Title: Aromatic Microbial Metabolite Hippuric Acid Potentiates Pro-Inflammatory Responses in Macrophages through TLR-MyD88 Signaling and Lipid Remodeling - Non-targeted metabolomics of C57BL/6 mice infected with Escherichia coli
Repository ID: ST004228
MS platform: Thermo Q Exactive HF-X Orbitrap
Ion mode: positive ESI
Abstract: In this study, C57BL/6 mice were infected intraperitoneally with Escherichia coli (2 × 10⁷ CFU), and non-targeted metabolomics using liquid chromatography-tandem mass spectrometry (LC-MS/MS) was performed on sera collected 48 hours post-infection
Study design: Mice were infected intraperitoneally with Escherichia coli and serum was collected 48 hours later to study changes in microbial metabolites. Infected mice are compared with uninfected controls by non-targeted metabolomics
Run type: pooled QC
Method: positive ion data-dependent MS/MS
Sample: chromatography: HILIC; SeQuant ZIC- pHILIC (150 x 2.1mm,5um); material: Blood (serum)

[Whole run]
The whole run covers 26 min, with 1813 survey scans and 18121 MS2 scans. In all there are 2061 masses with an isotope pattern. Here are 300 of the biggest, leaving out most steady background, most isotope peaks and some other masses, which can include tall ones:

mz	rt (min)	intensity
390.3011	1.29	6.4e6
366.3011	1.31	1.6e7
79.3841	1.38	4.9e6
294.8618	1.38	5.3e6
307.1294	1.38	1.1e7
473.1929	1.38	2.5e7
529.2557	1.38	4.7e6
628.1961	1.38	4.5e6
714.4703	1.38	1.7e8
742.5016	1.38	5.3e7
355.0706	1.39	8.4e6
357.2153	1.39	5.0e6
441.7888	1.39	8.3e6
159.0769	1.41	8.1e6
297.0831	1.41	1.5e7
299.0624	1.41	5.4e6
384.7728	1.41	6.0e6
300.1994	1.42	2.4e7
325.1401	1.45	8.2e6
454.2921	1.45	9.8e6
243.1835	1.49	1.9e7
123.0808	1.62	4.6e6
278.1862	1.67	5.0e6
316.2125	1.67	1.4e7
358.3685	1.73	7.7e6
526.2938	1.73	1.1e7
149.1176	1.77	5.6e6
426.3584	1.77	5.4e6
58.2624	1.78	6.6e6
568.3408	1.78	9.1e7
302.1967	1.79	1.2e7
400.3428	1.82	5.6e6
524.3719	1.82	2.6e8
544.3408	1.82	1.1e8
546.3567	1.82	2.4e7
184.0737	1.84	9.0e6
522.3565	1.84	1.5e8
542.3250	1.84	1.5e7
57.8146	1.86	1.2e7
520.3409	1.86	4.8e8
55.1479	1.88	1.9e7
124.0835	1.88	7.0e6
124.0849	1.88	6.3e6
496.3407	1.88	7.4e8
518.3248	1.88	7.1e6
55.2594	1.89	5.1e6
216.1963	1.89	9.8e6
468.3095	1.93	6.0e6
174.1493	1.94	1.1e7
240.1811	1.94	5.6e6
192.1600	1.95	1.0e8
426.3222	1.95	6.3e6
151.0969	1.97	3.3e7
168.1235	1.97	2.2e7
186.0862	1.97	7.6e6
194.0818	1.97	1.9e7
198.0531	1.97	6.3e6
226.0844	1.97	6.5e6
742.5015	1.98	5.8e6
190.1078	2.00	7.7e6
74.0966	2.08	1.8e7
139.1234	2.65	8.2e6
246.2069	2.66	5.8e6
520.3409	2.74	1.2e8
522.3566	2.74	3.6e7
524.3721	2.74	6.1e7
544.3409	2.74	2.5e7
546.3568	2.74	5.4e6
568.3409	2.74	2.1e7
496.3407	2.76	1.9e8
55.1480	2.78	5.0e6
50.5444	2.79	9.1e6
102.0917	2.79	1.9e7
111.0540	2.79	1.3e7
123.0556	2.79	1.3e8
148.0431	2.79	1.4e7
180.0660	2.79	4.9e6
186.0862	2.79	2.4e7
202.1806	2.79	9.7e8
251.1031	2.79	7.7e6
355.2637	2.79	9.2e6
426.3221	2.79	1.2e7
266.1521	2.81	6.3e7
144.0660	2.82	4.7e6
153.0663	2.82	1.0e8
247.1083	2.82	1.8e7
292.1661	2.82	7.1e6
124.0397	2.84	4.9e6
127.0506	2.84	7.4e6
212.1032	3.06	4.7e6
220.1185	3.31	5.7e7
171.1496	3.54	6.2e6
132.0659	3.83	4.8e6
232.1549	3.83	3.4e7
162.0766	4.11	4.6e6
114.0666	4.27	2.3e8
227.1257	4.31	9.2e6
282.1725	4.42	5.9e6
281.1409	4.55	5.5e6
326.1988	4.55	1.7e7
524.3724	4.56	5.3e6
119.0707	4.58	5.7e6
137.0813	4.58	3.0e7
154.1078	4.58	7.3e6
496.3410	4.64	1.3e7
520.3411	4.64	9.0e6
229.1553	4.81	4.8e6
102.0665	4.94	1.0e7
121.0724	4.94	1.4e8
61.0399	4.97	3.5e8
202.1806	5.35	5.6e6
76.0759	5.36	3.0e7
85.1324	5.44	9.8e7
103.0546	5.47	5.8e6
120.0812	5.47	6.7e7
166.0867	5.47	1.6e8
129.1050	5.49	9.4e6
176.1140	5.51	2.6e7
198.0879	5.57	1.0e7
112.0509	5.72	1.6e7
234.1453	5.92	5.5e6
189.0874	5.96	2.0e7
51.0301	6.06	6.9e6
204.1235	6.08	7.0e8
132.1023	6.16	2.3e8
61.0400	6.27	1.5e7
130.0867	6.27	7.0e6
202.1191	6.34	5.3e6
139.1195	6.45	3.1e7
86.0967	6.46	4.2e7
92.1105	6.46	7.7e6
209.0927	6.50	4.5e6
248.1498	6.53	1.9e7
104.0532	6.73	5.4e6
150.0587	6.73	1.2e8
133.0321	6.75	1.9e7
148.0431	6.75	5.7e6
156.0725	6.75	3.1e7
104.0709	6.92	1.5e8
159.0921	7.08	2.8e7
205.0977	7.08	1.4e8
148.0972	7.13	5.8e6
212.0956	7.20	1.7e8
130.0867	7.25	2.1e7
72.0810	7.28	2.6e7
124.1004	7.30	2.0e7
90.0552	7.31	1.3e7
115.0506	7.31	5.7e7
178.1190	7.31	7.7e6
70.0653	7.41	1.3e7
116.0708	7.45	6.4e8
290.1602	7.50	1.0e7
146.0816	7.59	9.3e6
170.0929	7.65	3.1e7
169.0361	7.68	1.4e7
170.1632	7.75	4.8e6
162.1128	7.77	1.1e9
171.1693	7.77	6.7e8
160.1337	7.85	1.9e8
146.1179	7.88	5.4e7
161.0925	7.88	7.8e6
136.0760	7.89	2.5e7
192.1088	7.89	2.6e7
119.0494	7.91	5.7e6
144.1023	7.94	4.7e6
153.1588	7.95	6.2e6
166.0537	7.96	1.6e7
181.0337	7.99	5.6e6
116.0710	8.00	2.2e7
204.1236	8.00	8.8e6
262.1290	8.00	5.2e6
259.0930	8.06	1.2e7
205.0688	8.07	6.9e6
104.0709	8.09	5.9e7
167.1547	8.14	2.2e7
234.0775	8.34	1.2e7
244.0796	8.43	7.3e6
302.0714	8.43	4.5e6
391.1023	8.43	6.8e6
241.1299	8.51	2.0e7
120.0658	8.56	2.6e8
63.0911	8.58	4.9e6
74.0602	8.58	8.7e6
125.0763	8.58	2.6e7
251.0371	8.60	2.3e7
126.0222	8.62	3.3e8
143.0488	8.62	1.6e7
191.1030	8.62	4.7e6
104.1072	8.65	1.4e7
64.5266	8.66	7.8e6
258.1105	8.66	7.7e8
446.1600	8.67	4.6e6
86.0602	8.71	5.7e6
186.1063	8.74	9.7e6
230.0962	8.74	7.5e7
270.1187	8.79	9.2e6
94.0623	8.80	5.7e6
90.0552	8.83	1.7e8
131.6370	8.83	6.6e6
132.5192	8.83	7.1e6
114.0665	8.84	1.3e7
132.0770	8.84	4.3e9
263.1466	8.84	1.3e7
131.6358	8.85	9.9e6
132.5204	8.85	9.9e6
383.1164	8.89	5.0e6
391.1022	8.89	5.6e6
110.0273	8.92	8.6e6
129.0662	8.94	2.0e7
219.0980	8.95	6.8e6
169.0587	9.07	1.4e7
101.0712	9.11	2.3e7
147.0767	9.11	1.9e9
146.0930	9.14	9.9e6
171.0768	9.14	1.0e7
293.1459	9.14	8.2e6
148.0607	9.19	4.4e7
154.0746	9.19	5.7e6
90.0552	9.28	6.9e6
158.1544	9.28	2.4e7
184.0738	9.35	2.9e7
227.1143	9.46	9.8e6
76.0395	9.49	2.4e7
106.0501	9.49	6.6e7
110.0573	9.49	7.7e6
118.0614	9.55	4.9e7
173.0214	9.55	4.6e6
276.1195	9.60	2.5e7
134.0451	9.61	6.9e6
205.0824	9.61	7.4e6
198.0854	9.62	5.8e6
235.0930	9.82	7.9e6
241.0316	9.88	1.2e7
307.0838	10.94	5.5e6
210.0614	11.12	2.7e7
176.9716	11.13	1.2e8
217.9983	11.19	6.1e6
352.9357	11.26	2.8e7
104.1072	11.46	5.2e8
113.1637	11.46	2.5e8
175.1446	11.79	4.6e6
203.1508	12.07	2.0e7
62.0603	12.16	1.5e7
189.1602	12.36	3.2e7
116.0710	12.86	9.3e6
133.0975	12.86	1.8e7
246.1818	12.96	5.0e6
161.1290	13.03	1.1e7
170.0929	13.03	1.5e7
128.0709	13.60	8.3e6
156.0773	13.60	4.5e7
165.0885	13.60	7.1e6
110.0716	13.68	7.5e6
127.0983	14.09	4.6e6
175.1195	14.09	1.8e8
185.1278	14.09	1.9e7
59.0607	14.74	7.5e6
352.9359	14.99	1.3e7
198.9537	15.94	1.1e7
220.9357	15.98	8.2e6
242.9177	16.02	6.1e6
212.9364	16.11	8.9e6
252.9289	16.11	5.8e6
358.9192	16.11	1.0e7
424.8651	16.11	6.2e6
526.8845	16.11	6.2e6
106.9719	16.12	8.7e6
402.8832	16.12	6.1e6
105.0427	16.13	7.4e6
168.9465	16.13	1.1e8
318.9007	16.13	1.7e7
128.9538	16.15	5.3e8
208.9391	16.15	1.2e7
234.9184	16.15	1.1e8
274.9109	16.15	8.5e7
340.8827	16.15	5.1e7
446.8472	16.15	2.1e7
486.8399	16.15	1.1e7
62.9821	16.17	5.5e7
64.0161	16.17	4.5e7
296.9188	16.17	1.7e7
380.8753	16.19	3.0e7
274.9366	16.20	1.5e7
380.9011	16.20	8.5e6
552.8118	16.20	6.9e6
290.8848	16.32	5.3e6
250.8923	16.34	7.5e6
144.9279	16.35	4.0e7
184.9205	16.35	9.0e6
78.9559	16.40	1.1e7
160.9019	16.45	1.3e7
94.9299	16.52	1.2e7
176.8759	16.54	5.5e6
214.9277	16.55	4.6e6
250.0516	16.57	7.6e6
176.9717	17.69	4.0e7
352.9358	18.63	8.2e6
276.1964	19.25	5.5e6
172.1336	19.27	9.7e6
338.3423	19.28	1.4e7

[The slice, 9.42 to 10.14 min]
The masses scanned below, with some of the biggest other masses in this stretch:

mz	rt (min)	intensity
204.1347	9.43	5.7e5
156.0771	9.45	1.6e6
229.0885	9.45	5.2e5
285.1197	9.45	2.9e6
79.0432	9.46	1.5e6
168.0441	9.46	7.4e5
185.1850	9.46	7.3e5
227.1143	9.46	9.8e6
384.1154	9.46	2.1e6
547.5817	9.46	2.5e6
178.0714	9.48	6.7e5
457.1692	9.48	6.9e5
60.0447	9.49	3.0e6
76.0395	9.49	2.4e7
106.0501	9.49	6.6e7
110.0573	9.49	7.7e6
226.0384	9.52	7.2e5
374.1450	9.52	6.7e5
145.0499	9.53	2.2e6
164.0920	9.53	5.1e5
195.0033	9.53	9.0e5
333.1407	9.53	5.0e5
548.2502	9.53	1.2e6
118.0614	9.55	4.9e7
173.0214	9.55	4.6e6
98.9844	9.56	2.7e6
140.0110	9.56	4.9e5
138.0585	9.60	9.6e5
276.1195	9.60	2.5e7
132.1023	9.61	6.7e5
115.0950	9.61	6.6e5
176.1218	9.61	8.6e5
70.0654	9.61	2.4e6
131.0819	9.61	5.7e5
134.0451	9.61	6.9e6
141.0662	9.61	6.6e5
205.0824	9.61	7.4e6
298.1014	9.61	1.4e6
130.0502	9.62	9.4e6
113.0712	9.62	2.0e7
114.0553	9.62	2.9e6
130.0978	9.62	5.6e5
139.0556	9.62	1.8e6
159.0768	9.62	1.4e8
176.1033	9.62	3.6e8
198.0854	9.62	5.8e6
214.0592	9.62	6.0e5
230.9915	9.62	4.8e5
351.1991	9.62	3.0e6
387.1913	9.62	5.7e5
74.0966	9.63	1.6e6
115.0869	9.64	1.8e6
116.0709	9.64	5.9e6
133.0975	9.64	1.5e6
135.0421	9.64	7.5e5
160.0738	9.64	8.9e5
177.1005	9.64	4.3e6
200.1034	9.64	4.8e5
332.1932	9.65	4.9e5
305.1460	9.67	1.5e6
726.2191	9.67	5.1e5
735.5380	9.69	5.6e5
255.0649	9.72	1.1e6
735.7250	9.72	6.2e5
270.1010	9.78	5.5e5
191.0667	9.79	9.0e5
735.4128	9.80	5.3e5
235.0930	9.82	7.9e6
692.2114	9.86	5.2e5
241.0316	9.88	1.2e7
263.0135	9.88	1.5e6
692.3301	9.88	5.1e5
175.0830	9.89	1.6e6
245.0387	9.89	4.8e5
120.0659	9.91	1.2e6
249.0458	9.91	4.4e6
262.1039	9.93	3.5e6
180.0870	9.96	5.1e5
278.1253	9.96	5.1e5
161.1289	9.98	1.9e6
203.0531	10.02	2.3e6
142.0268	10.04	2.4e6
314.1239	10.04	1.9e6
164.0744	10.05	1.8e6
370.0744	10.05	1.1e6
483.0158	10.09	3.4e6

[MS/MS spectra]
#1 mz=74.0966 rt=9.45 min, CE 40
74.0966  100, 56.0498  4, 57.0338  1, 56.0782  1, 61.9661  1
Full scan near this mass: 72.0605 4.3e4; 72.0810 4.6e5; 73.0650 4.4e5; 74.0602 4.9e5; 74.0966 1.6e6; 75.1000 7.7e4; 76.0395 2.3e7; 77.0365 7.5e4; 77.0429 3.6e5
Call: The ion is C4H12N+.

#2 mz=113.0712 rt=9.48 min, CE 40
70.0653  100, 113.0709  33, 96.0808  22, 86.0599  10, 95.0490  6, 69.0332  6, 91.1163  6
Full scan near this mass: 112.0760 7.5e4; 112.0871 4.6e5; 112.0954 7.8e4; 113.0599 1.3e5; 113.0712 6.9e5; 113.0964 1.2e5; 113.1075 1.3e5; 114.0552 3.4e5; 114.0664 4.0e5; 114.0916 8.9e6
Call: The ion is C5H9N2O+.

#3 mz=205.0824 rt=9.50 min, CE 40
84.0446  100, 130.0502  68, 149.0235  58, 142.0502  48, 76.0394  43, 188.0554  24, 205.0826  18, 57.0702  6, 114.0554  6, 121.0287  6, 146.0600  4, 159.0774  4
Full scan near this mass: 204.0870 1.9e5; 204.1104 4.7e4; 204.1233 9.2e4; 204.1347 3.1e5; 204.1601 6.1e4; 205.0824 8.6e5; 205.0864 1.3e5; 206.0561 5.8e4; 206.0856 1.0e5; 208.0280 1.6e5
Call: Precursor loses NH3 to 188.0554, C2H5NO2 to 130.0502, C5H7NO3 to 76.0394. By mass alone: 142.0502 C6H8NO3+, 130.0502 C5H8NO3+, 84.0446 C4H6NO+, 76.0394 C2H6NO2+, 57.0702 C4H9+. Commonly read as 84.0446 (glutamate or glutamine fragment), though other structures fit.

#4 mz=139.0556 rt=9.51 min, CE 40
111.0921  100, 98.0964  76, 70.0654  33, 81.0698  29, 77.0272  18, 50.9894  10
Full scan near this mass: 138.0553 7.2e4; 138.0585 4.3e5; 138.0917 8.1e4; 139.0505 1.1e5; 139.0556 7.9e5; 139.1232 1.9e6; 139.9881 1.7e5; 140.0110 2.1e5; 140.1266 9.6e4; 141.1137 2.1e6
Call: By mass alone: 81.0698 C6H9+. The spectrum may be mixed.

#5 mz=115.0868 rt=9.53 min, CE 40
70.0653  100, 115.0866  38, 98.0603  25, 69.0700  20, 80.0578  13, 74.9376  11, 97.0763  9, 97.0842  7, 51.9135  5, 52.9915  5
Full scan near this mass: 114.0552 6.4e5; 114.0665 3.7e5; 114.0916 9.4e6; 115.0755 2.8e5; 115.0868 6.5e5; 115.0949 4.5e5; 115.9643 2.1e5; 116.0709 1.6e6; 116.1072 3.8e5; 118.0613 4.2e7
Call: Precursor loses CH3NO to 70.0653. By mass alone: 98.0603 C5H8NO+, 97.0763 C5H9N2+, 70.0653 C4H8N+, 69.0700 C5H9+. Commonly read as 70.0653 (proline immonium), though other structures fit. Ranked ion formulas (unconfirmed): C5H11N2O+ 0.95. Top candidate: [M+H]+ of C5H10N2O. The spectrum may be mixed.

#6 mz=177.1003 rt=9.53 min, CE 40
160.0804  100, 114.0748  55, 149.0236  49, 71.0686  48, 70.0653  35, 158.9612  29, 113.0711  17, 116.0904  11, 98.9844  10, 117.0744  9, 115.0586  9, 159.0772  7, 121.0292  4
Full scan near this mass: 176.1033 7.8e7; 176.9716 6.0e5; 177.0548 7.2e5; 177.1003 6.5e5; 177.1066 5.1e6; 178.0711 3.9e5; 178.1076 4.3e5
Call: By mass alone: 113.0711 C5H9N2O+, 70.0653 C4H8N+. Commonly read as 70.0653 (proline immonium), though other structures fit. The spectrum may be mixed.

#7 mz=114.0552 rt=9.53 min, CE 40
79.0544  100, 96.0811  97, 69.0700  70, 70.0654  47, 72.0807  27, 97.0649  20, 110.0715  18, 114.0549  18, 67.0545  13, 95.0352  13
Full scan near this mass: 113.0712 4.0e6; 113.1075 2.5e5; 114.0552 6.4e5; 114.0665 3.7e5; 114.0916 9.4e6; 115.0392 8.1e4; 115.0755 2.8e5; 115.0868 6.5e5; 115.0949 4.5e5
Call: Precursor loses CO2 to 70.0654. C5H8NO2+; most likely C5H7NO2 as [M+H]+. No structure assigned. The spectrum may be mixed.

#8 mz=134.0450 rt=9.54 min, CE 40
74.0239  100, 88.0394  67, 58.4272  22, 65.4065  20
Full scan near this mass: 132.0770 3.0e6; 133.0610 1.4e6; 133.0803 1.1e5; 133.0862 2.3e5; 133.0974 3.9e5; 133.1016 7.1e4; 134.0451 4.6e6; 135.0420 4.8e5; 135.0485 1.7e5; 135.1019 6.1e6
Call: Precursor loses CH2O2 to 88.0394, C2H4O2 to 74.0239. Likely Aspartic acid, NC(CC(=O)O)C(=O)O or a close isomer (C4H7NO4, [M+H]+).
Possible structures for C4H7NO4 [M+H]+ (probability): Aspartic acid, NC(CC(=O)O)C(=O)O 0.46; something else 0.54

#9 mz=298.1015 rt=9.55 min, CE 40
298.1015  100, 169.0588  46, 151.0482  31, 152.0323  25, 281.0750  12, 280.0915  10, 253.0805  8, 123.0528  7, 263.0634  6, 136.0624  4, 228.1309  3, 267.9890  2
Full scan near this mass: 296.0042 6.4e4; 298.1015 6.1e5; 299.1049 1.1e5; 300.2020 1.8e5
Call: Precursor loses NH3 to 281.0750, H2O to 280.0915, CH3NO to 253.0805, C5H7NO3 to 169.0588. [M+Na]+ of C10H17N3O6, probably gamma-Glutamylglutamine, NC(=O)CCC(NC(=O)CCC(N)C(=O)O)C(=O)O. Class: Carboxylic acids and derivatives.
Possible structures for C10H17N3O6 [M+Na]+ (probability): gamma-Glutamylglutamine, NC(=O)CCC(NC(=O)CCC(N)C(=O)O)C(=O)O 0.85; something else 0.15

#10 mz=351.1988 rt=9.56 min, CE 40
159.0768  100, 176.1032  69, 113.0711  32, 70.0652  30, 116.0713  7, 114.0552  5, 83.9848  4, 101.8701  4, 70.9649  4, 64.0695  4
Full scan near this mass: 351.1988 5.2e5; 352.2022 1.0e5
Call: The ion is C12H27N6O6+.

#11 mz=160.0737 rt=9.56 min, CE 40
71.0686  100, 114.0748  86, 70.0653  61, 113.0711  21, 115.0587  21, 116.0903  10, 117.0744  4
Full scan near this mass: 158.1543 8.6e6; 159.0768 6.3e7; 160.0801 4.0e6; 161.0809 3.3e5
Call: By mass alone: 113.0711 C5H9N2O+, 70.0653 C4H8N+. Commonly read as 70.0653 (proline immonium), though other structures fit. The spectrum may be mixed.

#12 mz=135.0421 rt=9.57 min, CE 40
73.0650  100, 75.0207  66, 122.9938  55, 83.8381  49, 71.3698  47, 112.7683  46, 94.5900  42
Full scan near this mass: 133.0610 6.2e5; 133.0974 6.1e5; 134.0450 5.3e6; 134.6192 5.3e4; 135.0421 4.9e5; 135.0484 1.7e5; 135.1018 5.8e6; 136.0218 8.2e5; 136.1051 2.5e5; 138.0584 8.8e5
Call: Precursor loses C2H4O2 to 75.0207. The ion is C6H8NaO2+. This ion alone may not settle the call. Some main peaks are unassigned, so the spectrum may be mixed. The spectrum may be mixed.

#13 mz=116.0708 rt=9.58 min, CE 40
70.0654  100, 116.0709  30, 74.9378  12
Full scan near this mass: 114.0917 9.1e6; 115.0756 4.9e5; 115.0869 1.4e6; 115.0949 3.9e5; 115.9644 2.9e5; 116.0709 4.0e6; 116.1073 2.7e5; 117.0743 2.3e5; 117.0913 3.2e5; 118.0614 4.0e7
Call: Precursor loses CH2O2 to 70.0654. Likely Proline, O=C(O)C1CCCN1 or a close isomer (C5H9NO2, [M+H]+).
Possible structures for C5H9NO2 [M+H]+ (probability): Proline, O=C(O)C1CCCN1 0.48; something else 0.52

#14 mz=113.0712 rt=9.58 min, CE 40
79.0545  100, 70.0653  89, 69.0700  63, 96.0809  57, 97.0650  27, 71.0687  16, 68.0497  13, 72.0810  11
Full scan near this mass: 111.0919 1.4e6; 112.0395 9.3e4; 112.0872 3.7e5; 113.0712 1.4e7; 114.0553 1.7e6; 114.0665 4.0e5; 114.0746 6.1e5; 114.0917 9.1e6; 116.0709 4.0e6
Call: Precursor loses HNCO to 70.0653, CH3NO to 68.0497. The ion is C5H9N2O+. Some main peaks are unassigned, so the spectrum may be mixed.

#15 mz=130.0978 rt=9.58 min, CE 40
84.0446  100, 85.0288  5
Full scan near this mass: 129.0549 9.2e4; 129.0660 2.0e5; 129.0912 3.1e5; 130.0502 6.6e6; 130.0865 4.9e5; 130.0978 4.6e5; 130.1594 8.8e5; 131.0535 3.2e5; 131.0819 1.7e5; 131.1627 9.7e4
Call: C5H12N3O+; most likely C5H11N3O as [M+H]+. No structure assigned. The spectrum may be mixed.
Possible structures for C5H11N3O [M+H]+ (probability): 4-guanidinobutanal, N=C(N)NCCCC=O 0.10; something else 0.90

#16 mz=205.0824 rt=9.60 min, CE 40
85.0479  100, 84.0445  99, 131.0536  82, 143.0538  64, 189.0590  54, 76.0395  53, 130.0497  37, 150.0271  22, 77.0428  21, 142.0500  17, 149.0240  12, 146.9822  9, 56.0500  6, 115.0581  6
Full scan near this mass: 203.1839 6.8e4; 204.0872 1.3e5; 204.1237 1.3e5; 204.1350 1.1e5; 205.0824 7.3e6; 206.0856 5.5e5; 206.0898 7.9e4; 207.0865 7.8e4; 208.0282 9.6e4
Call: Precursor loses C2H5NO2 to 130.0497, C5H7NO3 to 76.0395. C7H13N2O5+; most likely C7H12N2O5 as [M+H]+. No structure assigned. Some main peaks are unassigned, so the spectrum may be mixed.

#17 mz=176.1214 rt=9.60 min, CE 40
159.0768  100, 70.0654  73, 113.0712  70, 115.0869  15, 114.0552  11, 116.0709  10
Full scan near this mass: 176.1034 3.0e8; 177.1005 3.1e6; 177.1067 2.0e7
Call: By mass alone: 70.0654 C4H8N+. Commonly read as 70.0654 (proline immonium), though other structures fit. The spectrum may be mixed.

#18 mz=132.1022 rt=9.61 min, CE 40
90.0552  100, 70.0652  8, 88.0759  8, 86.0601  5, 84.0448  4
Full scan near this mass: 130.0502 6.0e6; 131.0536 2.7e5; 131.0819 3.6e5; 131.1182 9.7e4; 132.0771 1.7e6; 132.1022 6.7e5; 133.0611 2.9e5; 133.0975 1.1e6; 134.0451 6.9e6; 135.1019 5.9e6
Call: Precursor loses C3H6 to 90.0552. C6H14NO2+; most likely C6H13NO2 as [M+H]+. No structure assigned. Class: Carboxylic acids and derivatives. The spectrum may be mixed.
Possible structures for C6H13NO2 [M+H]+ (probability): propan-2-yl (2S)-2-aminopropanoate, CC(C)OC(=O)C(C)N 0.14; propan-2-yl N,N-dimethylcarbamate, CC(C)OC(=O)N(C)C 0.03; something else 0.83

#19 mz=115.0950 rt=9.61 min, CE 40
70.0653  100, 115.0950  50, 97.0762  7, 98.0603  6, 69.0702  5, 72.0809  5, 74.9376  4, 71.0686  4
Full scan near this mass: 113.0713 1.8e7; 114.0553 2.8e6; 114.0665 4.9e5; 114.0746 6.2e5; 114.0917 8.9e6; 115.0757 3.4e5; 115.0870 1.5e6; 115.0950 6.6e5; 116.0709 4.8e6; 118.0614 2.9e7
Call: Not annotated. The spectrum may be mixed.

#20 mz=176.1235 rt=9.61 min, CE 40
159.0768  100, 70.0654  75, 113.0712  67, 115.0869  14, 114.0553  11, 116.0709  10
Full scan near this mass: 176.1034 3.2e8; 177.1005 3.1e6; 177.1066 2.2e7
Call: By mass alone: 70.0654 C4H8N+. Commonly read as 70.0654 (proline immonium), though other structures fit. The spectrum may be mixed.

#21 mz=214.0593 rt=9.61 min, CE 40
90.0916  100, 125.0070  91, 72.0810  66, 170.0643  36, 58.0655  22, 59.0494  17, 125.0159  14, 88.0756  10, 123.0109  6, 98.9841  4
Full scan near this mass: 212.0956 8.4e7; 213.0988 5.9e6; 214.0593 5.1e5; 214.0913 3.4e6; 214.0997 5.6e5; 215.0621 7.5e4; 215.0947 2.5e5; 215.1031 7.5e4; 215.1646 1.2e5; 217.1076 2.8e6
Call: [M+K]+ of C6H13N3O3, probably Citrulline, NC(=O)NCCCC(N)C(=O)O. Class: Carboxylic acids and derivatives. This ion alone may not settle the call. The spectrum may be mixed.

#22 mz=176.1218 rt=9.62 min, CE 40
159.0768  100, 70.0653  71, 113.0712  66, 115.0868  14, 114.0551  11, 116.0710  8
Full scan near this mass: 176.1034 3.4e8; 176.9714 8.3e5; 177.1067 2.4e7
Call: By mass alone: 70.0653 C4H8N+. Commonly read as 70.0653 (proline immonium), though other structures fit. The spectrum may be mixed.

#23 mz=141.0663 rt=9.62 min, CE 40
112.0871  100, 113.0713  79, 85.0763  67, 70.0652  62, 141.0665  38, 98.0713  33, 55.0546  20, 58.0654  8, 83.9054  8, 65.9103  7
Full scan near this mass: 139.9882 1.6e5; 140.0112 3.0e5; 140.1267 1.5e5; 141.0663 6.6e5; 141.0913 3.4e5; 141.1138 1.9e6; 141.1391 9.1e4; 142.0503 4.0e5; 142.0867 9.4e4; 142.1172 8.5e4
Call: Precursor loses CO to 113.0713. Ion formula probably C6H9N2O2+. The spectrum may be mixed.

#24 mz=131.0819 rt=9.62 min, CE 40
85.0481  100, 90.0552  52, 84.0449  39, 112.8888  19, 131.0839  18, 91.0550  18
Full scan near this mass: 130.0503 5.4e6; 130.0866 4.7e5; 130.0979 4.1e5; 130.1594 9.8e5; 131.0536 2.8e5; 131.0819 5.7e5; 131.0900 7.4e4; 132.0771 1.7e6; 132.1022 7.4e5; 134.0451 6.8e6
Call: The ion is C5H11N2O2+. This ion alone may not settle the call. The spectrum may be mixed.

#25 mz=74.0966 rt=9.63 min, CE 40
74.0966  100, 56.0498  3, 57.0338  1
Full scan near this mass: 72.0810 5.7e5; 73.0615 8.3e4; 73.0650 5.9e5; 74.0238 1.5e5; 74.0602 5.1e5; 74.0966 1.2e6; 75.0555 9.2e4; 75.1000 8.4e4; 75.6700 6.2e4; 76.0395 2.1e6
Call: The ion is C4H12N+.

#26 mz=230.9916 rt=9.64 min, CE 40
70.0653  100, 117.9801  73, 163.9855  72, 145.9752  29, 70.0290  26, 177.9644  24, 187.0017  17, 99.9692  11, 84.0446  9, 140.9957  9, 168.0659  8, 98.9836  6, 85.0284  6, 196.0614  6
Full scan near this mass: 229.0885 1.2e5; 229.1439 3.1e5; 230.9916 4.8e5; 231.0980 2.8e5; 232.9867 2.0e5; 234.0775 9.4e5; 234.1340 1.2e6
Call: Likely inorganic or metal-containing ion.

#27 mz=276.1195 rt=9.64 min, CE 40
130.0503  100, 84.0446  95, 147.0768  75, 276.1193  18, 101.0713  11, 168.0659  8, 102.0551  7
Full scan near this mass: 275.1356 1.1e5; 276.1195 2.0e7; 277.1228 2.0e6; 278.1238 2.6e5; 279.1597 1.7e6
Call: Comes out with scan 9, and together they fit one molecule, C10H17N3O6, as [M+Na]+ there and [M+H]+ here. [M+H]+, C10H17N3O6, NC(=O)CCC(NC(=O)CCC(N)C(=O)O)C(=O)O, gamma-Glutamylglutamine [level 2] Ambiguous: Glu-Gln (NC(=O)CCC(NC(=O)C(N)CCC(=O)O)C(=O)O) fits too.

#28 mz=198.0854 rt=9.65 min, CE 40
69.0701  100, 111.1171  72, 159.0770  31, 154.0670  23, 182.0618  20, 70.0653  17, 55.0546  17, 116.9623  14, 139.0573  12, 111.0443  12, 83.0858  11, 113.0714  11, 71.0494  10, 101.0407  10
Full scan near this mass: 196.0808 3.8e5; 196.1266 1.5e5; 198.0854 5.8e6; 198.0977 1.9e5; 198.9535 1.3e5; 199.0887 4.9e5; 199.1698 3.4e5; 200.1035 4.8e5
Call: Elutes with scan 21, and the two masses fit one molecule, C6H13N3O3, as [M+K]+ there and [M+Na]+ here. [M+Na]+ of C6H13N3O3, probably Citrulline, NC(=O)NCCCC(N)C(=O)O. Class: Carboxylic acids and derivatives. A better scan would help confirm this.
Possible structures for C6H13N3O3 [M+Na]+ (probability): Citrulline, NC(=O)NCCCC(N)C(=O)O 0.83; something else 0.17

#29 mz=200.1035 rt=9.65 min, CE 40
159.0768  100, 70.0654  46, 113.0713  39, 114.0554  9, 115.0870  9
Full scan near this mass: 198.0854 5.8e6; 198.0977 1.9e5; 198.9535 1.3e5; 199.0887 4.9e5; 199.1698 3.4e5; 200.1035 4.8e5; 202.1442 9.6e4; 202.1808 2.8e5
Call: The ion is C8H14N3O3+. Class: Carboxylic acids and derivatives.

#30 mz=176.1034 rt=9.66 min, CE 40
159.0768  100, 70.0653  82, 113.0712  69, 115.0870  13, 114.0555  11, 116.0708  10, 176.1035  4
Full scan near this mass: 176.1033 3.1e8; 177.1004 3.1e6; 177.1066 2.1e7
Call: Elutes with scan 21, and together they fit one molecule, C6H13N3O3, as [M+K]+ there and [M+H]+ here. Neutral formula C6H13N3O3 ([M+H]+); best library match Citrulline, SMILES NC(=O)NCCCC(N)C(=O)O. Compound class: Organic acids and derivatives > Carboxylic acids and derivatives.

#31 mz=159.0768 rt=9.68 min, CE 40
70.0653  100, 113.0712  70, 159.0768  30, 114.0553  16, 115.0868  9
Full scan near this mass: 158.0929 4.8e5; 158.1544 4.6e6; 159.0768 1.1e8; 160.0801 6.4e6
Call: The ion is C6H11N2O3+. Class: Carboxylic acids and derivatives.

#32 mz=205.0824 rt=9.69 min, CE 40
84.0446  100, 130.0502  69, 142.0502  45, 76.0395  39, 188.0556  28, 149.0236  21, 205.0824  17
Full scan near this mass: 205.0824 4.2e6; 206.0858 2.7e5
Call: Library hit: Glutamylglycine; C7H12N2O5; [M+H]+; NC(CCC(=O)NCC(=O)O)C(=O)O. Compound class: Carboxylic acids and derivatives.

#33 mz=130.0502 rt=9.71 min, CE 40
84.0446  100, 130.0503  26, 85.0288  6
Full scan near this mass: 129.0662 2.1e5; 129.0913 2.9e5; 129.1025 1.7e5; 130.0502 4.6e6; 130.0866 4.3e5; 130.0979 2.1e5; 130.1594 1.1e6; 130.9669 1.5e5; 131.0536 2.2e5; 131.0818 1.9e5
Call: The ion is C5H8NO3+.

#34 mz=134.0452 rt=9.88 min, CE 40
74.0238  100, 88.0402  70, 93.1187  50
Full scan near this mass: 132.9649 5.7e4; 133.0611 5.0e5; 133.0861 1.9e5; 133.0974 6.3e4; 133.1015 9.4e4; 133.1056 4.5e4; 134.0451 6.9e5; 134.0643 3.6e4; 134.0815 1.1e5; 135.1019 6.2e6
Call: Precursor loses CH2O2 to 88.0402, C2H4O2 to 74.0238. C4H8NO4+; most likely C4H7NO4 as [M+H]+. No structure assigned. Class: Carboxylic acids and derivatives.
Possible structures for C4H7NO4 [M+H]+ (probability): Aspartic acid, NC(CC(=O)O)C(=O)O 0.48; 3-[formyl(hydroxy)amino]propanoic acid, O=CN(O)CCC(=O)O 0.05; something else 0.47

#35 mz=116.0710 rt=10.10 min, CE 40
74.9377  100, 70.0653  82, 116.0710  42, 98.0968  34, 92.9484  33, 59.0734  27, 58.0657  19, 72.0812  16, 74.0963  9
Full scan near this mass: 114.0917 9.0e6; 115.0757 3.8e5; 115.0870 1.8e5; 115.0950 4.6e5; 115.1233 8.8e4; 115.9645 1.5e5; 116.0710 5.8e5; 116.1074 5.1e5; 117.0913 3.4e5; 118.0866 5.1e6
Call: Precursor loses CH2O2 to 70.0653. The ion is C5H10NO2+. The spectrum may be mixed.

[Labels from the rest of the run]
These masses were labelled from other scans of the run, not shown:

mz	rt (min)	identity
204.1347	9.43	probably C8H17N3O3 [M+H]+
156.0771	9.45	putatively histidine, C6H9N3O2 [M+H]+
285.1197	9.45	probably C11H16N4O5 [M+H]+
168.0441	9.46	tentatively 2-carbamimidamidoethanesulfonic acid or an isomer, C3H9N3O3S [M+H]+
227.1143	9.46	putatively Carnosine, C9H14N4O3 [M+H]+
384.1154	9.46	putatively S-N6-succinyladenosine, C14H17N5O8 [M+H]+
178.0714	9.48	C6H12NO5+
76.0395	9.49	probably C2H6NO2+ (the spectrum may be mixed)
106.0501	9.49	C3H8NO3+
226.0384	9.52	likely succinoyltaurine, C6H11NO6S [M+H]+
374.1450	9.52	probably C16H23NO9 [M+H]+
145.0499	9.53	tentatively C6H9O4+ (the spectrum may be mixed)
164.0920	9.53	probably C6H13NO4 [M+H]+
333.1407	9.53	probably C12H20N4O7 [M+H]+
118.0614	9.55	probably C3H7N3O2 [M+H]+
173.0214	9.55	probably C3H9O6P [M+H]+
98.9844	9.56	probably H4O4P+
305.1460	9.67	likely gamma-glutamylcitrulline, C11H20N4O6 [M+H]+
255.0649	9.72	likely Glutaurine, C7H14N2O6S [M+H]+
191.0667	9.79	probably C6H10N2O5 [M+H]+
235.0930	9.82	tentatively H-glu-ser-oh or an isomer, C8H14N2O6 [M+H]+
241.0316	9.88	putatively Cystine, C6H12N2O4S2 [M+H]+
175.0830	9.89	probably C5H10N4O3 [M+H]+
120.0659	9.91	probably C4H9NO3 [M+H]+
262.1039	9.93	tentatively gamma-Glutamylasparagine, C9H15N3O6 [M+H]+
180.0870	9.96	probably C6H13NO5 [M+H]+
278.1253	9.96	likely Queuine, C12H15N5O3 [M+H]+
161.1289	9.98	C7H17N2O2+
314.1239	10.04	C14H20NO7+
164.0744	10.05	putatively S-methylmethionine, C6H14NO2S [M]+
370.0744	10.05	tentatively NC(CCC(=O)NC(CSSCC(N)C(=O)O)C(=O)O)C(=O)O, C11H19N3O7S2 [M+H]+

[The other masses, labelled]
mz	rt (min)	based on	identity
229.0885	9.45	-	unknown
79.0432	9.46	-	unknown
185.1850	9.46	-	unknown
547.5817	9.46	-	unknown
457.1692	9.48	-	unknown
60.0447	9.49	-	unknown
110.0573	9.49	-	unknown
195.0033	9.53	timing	probably [M+Na]+ of the molecule that gives 173.0214 (C3H9O6P)
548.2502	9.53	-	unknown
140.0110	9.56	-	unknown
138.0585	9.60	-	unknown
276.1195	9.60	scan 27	putatively gamma-Glutamylglutamine or an isomer, C10H17N3O6 [M+H]+
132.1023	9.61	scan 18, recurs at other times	probably C6H13NO2 [M+H]+ (the spectrum may be mixed) (perhaps background, or a peak's tail)
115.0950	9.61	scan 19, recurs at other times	unknown (perhaps background, or a peak's tail)
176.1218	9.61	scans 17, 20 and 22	unknown
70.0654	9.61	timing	probably an in-source fragment of the molecule that gives 176.1033 (putatively Citrulline)
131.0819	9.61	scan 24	probably C5H11N2O2+ (the spectrum may be mixed)
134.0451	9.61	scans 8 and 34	likely Aspartic acid or an isomer, C4H7NO4 [M+H]+
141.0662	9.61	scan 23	tentatively C6H9N2O2+ (the spectrum may be mixed)
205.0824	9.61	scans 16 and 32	putatively Glutamylglycine, C7H12N2O5 [M+H]+
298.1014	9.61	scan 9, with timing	probably [M+Na]+ of the molecule that gives 276.1195 (putatively gamma-Glutamylglutamine or an isomer)
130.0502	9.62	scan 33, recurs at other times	C5H8NO3+ (perhaps background, or a peak's tail)
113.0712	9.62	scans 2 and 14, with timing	C5H9N2O+, probably an in-source fragment of the molecule that gives 176.1033 (putatively Citrulline)
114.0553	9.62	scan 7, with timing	C5H8NO2+, probably an in-source fragment of the molecule that gives 176.1033 (putatively Citrulline)
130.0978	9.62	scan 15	probably C5H11N3O [M+H]+ (the spectrum may be mixed)
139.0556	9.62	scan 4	unknown
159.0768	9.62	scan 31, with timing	probably [M+H-NH3]+ of the molecule that gives 176.1033 (putatively Citrulline)
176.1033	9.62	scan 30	putatively Citrulline, C6H13N3O3 [M+H]+
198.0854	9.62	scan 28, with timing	probably [M+Na]+ of the molecule that gives 176.1033 (putatively Citrulline)
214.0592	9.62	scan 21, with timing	probably [M+K]+ of the molecule that gives 176.1033 (putatively Citrulline)
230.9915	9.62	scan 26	probably an inorganic or metal-containing ion
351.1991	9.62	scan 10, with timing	probably [2M+H]+ of the molecule that gives 176.1033 (putatively Citrulline)
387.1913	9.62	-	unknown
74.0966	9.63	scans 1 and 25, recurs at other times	probably C4H12N+ (perhaps background, or a peak's tail)
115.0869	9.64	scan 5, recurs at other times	unknown (perhaps background, or a peak's tail)
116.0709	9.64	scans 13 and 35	likely Proline or an isomer, C5H9NO2 [M+H]+
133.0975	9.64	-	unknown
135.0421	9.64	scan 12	probably C6H8NaO2+ (the spectrum may be mixed)
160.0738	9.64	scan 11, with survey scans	probably an isotope peak of 159.0768
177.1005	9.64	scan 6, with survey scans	probably an isotope peak of 176.1033
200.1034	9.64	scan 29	C8H14N3O3+
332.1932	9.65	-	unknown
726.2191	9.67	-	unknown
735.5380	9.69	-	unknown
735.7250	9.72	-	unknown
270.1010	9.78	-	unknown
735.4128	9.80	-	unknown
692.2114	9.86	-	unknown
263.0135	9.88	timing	probably [M+Na]+ of the molecule that gives 241.0316 (putatively Cystine)
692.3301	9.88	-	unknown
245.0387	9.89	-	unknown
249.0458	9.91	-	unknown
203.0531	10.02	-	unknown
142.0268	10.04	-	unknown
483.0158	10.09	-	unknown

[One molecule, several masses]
- At 9.55 min, 2 masses probably come from one molecule, C3H9O6P: 173.0214 [M+H]+ and 195.0033 [M+Na]+.
- At 9.60 min, 2 masses probably come from one molecule, putatively gamma-Glutamylglutamine or an isomer (C10H17N3O6): 276.1195 [M+H]+ and 298.1014 [M+Na]+.
- At 9.62 min, 8 masses probably come from one molecule, putatively Citrulline (C6H13N3O3): 176.1033 [M+H]+, 198.0854 [M+Na]+, 214.0592 [M+K]+, 351.1991 [2M+H]+, 159.0768 [M+H-NH3]+, 70.0654 fragment, 113.0712 fragment and 114.0553 fragment.
- At 9.88 min, 2 masses probably come from one molecule, putatively Cystine (C6H12N2O4S2): 241.0316 [M+H]+ and 263.0135 [M+Na]+.